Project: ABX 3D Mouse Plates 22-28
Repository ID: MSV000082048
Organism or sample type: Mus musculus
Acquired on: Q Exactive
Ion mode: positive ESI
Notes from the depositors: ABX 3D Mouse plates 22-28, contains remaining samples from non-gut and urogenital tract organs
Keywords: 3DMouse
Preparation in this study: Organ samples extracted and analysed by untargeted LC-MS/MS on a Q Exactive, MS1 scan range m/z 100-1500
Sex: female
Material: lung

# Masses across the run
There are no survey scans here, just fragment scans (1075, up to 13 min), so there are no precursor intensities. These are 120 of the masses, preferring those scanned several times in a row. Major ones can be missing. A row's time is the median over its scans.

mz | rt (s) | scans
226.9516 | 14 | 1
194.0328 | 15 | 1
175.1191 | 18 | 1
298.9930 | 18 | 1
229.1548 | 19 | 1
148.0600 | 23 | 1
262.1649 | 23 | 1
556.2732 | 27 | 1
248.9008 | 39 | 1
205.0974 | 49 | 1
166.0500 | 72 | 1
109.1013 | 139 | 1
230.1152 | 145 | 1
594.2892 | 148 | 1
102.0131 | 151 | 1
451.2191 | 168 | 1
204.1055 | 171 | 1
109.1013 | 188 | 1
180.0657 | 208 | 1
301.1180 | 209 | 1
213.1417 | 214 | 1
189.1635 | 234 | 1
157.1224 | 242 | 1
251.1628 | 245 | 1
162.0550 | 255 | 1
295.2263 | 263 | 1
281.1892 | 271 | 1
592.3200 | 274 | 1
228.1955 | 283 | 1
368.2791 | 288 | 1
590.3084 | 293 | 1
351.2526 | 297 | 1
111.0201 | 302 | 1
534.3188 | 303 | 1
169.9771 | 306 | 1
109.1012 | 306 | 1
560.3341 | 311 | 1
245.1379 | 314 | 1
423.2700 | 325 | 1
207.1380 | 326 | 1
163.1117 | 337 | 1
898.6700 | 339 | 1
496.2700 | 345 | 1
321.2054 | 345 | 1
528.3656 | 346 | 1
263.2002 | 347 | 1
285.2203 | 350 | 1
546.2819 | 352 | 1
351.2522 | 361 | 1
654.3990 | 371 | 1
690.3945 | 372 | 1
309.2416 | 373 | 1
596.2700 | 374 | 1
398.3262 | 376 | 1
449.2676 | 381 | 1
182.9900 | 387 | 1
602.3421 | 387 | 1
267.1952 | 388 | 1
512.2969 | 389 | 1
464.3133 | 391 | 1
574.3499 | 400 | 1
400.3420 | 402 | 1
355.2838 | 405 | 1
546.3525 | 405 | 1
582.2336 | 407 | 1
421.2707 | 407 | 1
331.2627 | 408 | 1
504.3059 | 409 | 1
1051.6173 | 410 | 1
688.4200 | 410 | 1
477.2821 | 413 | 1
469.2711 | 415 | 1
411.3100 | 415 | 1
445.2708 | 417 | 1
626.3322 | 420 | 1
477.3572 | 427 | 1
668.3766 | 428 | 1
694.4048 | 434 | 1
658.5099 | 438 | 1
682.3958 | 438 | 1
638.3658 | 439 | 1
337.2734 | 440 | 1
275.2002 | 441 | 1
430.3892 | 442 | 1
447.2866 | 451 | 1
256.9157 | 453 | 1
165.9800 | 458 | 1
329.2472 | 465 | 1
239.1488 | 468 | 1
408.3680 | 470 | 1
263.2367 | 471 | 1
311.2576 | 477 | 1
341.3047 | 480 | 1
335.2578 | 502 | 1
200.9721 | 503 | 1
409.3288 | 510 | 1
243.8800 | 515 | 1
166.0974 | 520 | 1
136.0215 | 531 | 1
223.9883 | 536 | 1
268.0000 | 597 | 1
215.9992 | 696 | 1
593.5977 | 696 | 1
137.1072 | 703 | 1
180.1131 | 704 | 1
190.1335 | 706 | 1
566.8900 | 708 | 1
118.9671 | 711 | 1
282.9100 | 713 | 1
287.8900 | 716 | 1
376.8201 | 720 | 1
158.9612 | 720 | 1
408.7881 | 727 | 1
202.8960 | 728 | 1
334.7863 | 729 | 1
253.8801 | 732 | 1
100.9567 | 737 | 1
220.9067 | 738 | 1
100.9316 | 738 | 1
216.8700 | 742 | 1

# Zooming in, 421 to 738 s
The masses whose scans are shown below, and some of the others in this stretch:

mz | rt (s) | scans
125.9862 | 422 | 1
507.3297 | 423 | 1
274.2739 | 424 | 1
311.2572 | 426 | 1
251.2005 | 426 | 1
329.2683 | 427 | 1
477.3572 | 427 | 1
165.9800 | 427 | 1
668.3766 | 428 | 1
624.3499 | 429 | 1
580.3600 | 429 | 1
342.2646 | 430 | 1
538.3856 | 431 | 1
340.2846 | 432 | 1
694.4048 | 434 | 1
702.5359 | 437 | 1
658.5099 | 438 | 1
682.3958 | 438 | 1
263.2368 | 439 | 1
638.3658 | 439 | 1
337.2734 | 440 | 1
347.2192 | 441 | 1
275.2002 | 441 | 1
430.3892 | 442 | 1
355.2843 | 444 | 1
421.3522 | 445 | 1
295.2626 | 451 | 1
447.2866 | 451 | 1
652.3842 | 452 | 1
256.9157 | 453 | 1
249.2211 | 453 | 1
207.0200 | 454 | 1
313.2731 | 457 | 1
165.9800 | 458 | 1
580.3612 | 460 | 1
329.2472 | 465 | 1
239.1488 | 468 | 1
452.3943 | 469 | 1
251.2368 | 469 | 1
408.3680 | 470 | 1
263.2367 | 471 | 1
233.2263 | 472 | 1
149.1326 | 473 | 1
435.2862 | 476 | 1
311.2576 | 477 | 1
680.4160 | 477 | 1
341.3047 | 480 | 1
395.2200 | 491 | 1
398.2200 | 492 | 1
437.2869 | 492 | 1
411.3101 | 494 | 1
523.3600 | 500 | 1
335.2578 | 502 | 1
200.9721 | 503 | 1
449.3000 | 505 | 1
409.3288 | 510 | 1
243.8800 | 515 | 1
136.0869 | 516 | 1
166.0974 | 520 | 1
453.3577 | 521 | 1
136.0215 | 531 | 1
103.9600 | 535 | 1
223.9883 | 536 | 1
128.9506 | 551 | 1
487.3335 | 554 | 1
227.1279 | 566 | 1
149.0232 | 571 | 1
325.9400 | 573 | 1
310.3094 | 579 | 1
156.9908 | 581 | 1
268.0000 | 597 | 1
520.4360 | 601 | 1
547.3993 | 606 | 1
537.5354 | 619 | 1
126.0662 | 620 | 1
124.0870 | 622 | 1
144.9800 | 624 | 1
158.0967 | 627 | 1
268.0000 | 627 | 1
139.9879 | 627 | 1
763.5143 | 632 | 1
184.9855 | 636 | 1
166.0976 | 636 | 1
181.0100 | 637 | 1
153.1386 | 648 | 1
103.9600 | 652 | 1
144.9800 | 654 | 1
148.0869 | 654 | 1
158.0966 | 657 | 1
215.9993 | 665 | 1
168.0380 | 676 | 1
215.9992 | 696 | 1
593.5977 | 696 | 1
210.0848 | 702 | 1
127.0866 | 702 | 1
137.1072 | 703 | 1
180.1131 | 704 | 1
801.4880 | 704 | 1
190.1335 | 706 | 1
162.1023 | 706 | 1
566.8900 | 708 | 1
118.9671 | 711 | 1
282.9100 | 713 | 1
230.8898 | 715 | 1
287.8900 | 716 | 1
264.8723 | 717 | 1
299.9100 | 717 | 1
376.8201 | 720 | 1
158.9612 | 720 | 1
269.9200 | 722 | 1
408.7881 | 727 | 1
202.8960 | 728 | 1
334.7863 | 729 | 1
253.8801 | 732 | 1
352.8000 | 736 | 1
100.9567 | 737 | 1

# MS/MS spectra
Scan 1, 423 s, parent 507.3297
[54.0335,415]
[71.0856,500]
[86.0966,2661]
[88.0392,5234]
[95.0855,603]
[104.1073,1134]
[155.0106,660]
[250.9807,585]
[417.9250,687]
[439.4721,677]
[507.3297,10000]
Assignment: Low-mass fragments fit 104.1073 C5H14NO+, 95.0855 C7H11+, 88.0392 C3H6NO2+, 86.0966 C5H12N+, 71.0856 C5H11+.

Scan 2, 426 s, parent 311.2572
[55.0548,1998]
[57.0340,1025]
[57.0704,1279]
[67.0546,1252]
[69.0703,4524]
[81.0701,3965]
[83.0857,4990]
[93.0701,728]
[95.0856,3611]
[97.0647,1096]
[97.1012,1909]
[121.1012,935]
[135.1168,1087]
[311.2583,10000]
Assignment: Peaks explained: 83.0857 C6H11+, 69.0703 C5H9+. Tentatively the lipid MG 16:1 (C19H36O4, [M+H-H2O]+). (p = 0.52)

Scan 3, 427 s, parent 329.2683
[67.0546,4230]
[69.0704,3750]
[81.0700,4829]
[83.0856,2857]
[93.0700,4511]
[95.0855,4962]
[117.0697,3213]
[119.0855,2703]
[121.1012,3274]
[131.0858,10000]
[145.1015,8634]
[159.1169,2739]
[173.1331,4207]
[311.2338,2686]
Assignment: Peaks explained: 145.1015 C11H13+, 131.0858 C10H11+, 95.0855 C7H11+, 81.0700 C6H9+. Tentatively the lipid MG 16:1 (C19H36O4, [M+H]+). (p = 0.53)

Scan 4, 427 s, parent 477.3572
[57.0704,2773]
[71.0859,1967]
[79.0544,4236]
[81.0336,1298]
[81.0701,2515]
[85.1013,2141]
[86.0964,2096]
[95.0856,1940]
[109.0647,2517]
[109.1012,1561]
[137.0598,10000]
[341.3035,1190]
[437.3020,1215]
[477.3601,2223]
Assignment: Low-mass fragments fit 109.0647 C7H9O+, 85.1013 C6H13+, 81.0701 C6H9+, 79.0544 C6H7+, 57.0704 C4H9+.

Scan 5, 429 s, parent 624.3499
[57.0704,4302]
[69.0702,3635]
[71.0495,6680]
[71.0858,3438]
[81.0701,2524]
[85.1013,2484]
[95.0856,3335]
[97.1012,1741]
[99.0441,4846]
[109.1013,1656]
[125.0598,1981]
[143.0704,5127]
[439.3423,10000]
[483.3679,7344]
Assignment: Tentatively the lipid PS 23:1;O (C29H54NO11P, [M+H]+). (p = 0.70)

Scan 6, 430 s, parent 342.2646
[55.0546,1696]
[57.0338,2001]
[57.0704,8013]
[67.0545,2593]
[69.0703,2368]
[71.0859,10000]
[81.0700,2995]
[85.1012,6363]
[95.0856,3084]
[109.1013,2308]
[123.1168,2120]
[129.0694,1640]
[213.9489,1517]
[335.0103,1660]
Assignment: Tentative composition C19H36NO4+. A better scan would help confirm this. (p = 0.73)

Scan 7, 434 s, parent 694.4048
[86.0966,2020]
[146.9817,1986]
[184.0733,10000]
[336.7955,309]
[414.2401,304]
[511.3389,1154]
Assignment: Assigned product ions: 146.9817 C2H5NaO4P+, 86.0966 C5H12N+. Tentative composition C35H62NNaO9P+. (p = 0.62)

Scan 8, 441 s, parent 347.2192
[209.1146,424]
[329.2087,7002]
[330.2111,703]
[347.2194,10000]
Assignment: Fragment formulas: 329.2087 C19H30NaO3+, 209.1146 C10H18NaO3+. C19H32NaO4+; most likely C19H32O4 as [M+Na]+. No structure assigned. (p = 0.81)

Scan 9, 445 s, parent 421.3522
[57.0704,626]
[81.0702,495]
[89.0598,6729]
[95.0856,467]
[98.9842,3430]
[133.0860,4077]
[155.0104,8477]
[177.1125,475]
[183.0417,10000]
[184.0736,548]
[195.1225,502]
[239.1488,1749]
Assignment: C23H49O6+; most likely C23H48O6 as [M+H]+. No structure assigned. Much of the strong signal is not assigned to this ion.

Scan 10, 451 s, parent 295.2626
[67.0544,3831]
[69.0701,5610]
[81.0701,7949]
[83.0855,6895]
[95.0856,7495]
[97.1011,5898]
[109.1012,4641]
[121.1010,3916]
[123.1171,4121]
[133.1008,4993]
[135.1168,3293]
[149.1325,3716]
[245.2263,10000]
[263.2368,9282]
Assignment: Assigned ions: 263.2368 C18H31O+, 245.2263 C18H29+, 97.1011 C7H13+, 95.0856 C7H11+, 83.0855 C6H11+, 81.0701 C6H9+. Tentatively the lipid FA 18:1;O methyl ester (C19H36O3, [M+H-H2O]+). (p = 0.66)

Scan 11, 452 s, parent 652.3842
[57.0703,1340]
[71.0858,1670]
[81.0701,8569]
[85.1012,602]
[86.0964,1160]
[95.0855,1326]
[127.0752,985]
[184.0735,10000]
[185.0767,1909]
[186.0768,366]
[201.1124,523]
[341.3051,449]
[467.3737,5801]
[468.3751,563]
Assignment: Tentatively the lipid PS 25:1;O (C31H58NO11P, [M+H]+). A better scan would help confirm this. (p = 0.56)

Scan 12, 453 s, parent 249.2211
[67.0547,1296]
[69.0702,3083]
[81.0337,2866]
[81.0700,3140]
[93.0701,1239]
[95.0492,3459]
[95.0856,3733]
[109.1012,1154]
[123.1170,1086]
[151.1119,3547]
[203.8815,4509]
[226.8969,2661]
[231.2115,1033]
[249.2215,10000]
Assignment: The ion is C17H29O+. (p = 1.00)

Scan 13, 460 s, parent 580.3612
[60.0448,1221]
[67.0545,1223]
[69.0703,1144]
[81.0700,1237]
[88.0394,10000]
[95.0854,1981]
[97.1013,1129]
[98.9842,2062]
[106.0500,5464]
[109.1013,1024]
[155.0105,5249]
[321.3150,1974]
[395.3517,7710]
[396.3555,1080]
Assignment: Fragments: 395.3517 C25H47O3+, 155.0105 C3H8O5P+, 106.0500 C3H8NO3+, 88.0394 C3H6NO2+. Tentatively the lipid LPS 22:1 (C28H54NO9P, [M+H]+). (p = 0.57)

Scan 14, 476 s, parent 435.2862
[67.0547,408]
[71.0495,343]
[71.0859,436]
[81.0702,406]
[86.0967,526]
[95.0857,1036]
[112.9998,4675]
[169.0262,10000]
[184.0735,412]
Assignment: Assigned ions: 169.0262 C4H10O5P+, 112.9998 CH6O4P+, 95.0857 C7H11+. Tentative composition C22H44O6P+. (p = 0.60).
Structure candidates for C22H45O7P [M+H-H2O]+, most likely first: CCCCCCCCCCCCCCCCCC(=O)OCC(O)COP(=O)(O)OC: 0.40; other: 0.60

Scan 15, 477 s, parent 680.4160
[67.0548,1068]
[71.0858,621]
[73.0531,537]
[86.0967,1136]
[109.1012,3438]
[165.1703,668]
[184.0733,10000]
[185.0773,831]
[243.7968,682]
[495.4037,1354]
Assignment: Candidate ion formulas, none certain: C40H58NO8+, score 0.52. If right, neutral C40H57NO8, [M+H]+. Low-mass fragments fit 109.1012 C8H13+, 86.0967 C5H12N+, 71.0858 C5H11+, 67.0548 C5H7+.

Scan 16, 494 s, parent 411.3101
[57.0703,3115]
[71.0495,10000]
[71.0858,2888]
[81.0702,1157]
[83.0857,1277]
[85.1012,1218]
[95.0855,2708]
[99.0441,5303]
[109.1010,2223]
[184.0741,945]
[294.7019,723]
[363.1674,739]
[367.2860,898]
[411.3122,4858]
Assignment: Peaks explained: 99.0441 C5H7O2+, 71.0495 C4H7O+, 57.0703 C4H9+. Tentative composition C24H43O5+.

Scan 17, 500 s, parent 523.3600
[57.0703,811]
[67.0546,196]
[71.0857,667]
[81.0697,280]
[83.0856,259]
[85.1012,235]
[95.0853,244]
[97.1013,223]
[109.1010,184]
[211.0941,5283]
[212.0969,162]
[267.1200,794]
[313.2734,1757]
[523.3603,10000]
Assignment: Tentative composition C28H52NaO7+.

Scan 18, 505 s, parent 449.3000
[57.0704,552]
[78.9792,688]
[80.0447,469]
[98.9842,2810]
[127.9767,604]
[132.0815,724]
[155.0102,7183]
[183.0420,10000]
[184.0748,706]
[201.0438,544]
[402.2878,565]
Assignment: Low-mass fragments fit 132.0815 C9H10N+, 57.0704 C4H9+.

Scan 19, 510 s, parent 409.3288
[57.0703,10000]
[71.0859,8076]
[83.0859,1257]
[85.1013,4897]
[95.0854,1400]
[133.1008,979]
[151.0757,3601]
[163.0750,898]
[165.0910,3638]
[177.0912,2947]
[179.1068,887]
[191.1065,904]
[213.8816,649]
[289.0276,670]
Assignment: Candidate ion formulas, none certain: C23H46NaO4+, score 0.15. Low-mass fragments fit 151.0757 C9H11O2+, 95.0854 C7H11+, 85.1013 C6H13+, 71.0859 C5H11+, 57.0703 C4H9+.

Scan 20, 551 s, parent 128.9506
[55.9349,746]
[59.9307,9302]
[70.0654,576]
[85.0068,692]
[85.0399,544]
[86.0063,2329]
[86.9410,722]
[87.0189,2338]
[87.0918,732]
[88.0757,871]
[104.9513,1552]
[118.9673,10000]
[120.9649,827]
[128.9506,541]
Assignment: Likely inorganic or metal-containing ion. (p = 0.80)

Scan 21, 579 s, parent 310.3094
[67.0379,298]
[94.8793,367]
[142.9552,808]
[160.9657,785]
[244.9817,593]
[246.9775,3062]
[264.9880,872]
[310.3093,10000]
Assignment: Tentative composition C20H40NO+. Possibly formed in the source.

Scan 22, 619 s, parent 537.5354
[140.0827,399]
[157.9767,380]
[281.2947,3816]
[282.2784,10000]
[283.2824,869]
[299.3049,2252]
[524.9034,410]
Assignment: [M+H]+ of C34H68N2O2; a weak lead is N-[2-(hexadecanoylamino)ethyl]hexadecanamide, CCCCCCCCCCCCCCCC(=O)NCCNC(=O)CCCCCCCCCCCCCCC or something close to it. (p = 0.68) Class: Fatty Acyls.

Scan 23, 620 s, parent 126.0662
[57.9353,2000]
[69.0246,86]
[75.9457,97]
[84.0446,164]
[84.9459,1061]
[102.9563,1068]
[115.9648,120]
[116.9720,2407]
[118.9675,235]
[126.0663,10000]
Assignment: Tentative composition C5H8N3O+.

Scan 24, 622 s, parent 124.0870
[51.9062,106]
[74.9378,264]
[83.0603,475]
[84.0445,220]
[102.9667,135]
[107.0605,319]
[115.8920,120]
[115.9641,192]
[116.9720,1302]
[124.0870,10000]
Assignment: The ion is C6H10N3+. A better scan would help confirm this.

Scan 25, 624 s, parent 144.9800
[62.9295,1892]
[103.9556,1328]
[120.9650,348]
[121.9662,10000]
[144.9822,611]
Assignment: Likely inorganic or metal-containing ion. A better scan would help confirm this. (p = 0.78)

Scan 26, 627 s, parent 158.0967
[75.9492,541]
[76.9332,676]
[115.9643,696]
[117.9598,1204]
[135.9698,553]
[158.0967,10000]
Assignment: Likely inorganic or metal-containing ion. A better scan would help confirm this. (p = 0.78)

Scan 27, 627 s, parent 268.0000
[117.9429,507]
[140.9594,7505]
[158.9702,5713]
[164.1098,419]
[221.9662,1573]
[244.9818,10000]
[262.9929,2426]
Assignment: Likely inorganic or metal-containing ion. (p = 0.80)

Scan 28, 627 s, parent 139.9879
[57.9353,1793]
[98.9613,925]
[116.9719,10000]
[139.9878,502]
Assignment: Likely inorganic or metal-containing ion. (p = 0.80)

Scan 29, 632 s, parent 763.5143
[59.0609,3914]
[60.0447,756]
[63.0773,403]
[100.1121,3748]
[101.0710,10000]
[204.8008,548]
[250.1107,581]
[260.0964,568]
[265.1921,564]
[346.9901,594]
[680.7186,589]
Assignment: Low-mass fragments fit 101.0710 C4H9N2O+, 100.1121 C6H14N+, 60.0447 C2H6NO+, 59.0609 C2H7N2+.

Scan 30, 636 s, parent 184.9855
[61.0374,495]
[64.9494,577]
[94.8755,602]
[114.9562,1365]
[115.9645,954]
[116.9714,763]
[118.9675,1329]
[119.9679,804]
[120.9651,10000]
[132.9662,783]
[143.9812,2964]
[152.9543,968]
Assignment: Likely inorganic or metal-containing ion. (p = 0.80)

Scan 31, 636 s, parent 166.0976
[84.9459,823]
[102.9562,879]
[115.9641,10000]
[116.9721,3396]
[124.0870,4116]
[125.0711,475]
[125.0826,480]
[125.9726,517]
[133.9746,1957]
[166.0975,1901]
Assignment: The ion is C8H12N3O+. A better scan would help confirm this. Much of the strong signal is not assigned to this ion.

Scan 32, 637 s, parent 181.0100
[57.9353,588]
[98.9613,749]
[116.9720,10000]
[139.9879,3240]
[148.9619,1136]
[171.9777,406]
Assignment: Likely inorganic or metal-containing ion. (p = 0.80)

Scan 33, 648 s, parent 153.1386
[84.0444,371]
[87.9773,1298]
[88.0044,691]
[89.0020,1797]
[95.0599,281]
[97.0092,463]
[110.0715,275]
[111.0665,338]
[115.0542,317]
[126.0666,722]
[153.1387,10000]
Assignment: Tentative composition C9H17N2+. A better scan would help confirm this.

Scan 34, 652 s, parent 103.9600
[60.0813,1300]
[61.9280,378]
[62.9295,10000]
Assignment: Likely inorganic or metal-containing ion. A better scan would help confirm this. (p = 0.78)

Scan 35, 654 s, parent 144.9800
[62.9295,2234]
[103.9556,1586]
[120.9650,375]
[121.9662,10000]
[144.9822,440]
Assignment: Likely inorganic or metal-containing ion. A better scan would help confirm this. (p = 0.78)

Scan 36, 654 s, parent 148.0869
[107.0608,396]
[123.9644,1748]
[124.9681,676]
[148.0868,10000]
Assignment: The ion is C8H10N3+. A better scan would help confirm this.

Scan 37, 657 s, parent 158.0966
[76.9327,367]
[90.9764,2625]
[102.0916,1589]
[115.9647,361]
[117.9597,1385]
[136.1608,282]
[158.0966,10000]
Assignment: Likely inorganic or metal-containing ion. A better scan would help confirm this. (p = 0.77)

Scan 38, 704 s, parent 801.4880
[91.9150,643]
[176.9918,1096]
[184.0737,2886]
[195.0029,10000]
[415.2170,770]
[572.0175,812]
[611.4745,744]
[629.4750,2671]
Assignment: Tentative composition C40H75NaO12P+.

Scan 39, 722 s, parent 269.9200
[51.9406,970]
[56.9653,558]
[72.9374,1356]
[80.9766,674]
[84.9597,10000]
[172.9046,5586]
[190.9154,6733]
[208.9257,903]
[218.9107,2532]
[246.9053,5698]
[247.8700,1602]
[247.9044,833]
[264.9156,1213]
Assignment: Likely inorganic or metal-containing ion. (p = 0.80)

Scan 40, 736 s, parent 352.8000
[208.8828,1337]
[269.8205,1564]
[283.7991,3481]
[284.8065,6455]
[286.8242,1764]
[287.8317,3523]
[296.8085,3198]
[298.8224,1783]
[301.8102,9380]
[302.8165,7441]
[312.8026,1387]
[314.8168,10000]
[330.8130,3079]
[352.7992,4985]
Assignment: Likely inorganic or metal-containing ion. (p = 0.80)

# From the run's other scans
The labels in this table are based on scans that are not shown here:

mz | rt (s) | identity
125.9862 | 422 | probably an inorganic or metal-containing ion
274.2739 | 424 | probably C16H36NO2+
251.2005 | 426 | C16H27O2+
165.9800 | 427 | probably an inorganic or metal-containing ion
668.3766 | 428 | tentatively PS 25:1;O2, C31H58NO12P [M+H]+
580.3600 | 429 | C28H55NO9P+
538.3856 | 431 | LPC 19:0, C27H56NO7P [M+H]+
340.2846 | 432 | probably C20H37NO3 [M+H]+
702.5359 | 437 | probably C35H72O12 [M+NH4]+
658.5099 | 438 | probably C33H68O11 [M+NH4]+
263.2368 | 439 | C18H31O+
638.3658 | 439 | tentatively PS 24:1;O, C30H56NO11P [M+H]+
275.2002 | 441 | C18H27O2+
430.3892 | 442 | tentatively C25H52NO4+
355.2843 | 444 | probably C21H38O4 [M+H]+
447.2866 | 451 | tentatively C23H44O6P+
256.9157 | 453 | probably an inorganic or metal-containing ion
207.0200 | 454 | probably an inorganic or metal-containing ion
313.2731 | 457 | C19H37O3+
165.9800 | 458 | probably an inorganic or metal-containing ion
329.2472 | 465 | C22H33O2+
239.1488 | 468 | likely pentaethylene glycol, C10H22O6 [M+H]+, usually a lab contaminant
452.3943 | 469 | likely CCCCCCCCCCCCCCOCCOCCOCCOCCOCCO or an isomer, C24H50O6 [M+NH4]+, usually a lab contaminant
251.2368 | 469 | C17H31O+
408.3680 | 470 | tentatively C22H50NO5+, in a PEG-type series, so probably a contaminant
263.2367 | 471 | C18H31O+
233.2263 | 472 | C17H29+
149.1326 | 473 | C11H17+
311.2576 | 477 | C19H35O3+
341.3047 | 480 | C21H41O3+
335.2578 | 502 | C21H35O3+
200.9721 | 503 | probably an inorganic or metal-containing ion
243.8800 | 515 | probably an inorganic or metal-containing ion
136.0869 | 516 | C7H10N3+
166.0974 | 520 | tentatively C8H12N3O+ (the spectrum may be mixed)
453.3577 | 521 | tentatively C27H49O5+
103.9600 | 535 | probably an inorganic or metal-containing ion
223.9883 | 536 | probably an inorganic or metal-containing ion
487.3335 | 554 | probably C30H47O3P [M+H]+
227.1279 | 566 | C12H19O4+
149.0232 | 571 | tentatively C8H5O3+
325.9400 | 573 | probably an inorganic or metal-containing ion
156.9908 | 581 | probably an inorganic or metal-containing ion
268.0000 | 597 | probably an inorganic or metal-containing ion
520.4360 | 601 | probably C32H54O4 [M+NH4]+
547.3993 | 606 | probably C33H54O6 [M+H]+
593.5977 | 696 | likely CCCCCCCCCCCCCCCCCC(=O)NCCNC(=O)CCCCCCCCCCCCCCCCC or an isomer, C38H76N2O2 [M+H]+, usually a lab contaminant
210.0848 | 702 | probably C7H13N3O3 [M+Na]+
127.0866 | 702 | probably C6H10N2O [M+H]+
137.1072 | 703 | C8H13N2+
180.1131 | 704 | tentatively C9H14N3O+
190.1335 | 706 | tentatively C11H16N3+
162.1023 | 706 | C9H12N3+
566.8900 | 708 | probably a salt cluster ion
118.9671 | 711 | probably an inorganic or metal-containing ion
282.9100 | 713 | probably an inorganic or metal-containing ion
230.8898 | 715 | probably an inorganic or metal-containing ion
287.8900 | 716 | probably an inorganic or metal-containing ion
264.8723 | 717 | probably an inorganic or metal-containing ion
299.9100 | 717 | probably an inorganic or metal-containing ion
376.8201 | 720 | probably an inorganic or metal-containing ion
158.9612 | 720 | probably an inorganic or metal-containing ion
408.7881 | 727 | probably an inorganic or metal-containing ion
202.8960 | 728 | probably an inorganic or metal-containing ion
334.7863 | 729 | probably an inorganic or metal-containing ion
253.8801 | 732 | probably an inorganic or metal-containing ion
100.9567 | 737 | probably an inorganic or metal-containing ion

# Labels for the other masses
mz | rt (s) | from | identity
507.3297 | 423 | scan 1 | unknown
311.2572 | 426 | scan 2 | tentatively MG 16:1, C19H36O4 [M+H-H2O]+
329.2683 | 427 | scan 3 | tentatively MG 16:1, C19H36O4 [M+H]+
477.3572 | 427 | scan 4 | unknown
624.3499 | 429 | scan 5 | tentatively PS 23:1;O, C29H54NO11P [M+H]+
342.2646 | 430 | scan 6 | tentatively C19H36NO4+
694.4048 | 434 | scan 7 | tentatively C35H62NNaO9P+
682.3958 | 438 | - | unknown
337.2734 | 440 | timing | probably [M+H-H2O]+ of the molecule that gives 355.2843 (C21H38O4)
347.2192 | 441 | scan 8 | probably C19H32O4 [M+Na]+
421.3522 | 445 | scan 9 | probably C23H48O6 [M+H]+ (the spectrum may be mixed)
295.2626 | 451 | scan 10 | tentatively FA 18:1;O methyl ester, C19H36O3 [M+H-H2O]+
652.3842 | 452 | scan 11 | tentatively PS 25:1;O, C31H58NO11P [M+H]+
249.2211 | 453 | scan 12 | C17H29O+
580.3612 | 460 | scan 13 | tentatively LPS 22:1, C28H54NO9P [M+H]+
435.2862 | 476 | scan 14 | tentatively C22H44O6P+
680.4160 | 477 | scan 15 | unknown
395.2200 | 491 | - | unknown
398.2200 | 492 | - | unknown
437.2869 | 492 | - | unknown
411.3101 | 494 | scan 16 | tentatively C24H43O5+
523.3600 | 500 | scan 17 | tentatively C28H52NaO7+
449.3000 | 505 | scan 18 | unknown
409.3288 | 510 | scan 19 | unknown
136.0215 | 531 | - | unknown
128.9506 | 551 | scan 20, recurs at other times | probably an inorganic or metal-containing ion (perhaps background, or a peak's tail)
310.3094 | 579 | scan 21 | tentatively C20H40NO+
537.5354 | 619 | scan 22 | tentatively N-[2-(hexadecanoylamino)ethyl]hexadecanamide or an isomer, C34H68N2O2 [M+H]+, usually a lab contaminant
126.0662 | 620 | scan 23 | tentatively C5H8N3O+
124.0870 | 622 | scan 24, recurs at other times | probably C6H10N3+ (perhaps background, or a peak's tail)
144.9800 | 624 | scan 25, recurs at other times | probably an inorganic or metal-containing ion (perhaps background, or a peak's tail)
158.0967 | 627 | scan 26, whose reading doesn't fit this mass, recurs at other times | unknown (perhaps background, or a peak's tail)
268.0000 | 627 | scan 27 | probably an inorganic or metal-containing ion
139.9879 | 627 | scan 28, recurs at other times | probably an inorganic or metal-containing ion (perhaps background, or a peak's tail)
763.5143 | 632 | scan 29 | unknown
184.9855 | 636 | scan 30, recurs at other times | probably an inorganic or metal-containing ion (perhaps background, or a peak's tail)
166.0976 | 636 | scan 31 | probably C8H12N3O+ (the spectrum may be mixed)
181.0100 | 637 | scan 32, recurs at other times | probably an inorganic or metal-containing ion (perhaps background, or a peak's tail)
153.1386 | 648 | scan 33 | tentatively C9H17N2+
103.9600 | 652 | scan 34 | probably an inorganic or metal-containing ion
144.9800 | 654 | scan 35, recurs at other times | probably an inorganic or metal-containing ion (perhaps background, or a peak's tail)
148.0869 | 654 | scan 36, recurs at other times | probably C8H10N3+ (perhaps background, or a peak's tail)
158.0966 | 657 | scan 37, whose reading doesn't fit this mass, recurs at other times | unknown (perhaps background, or a peak's tail)
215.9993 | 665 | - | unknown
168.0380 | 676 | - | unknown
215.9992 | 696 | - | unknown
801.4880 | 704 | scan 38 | tentatively C40H75NaO12P+
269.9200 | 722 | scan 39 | probably an inorganic or metal-containing ion
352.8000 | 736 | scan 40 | probably an inorganic or metal-containing ion

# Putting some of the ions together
- At 444 s, 2 masses probably come from one molecule, C21H38O4: 355.2843 [M+H]+ and 337.2734 [M+H-H2O]+.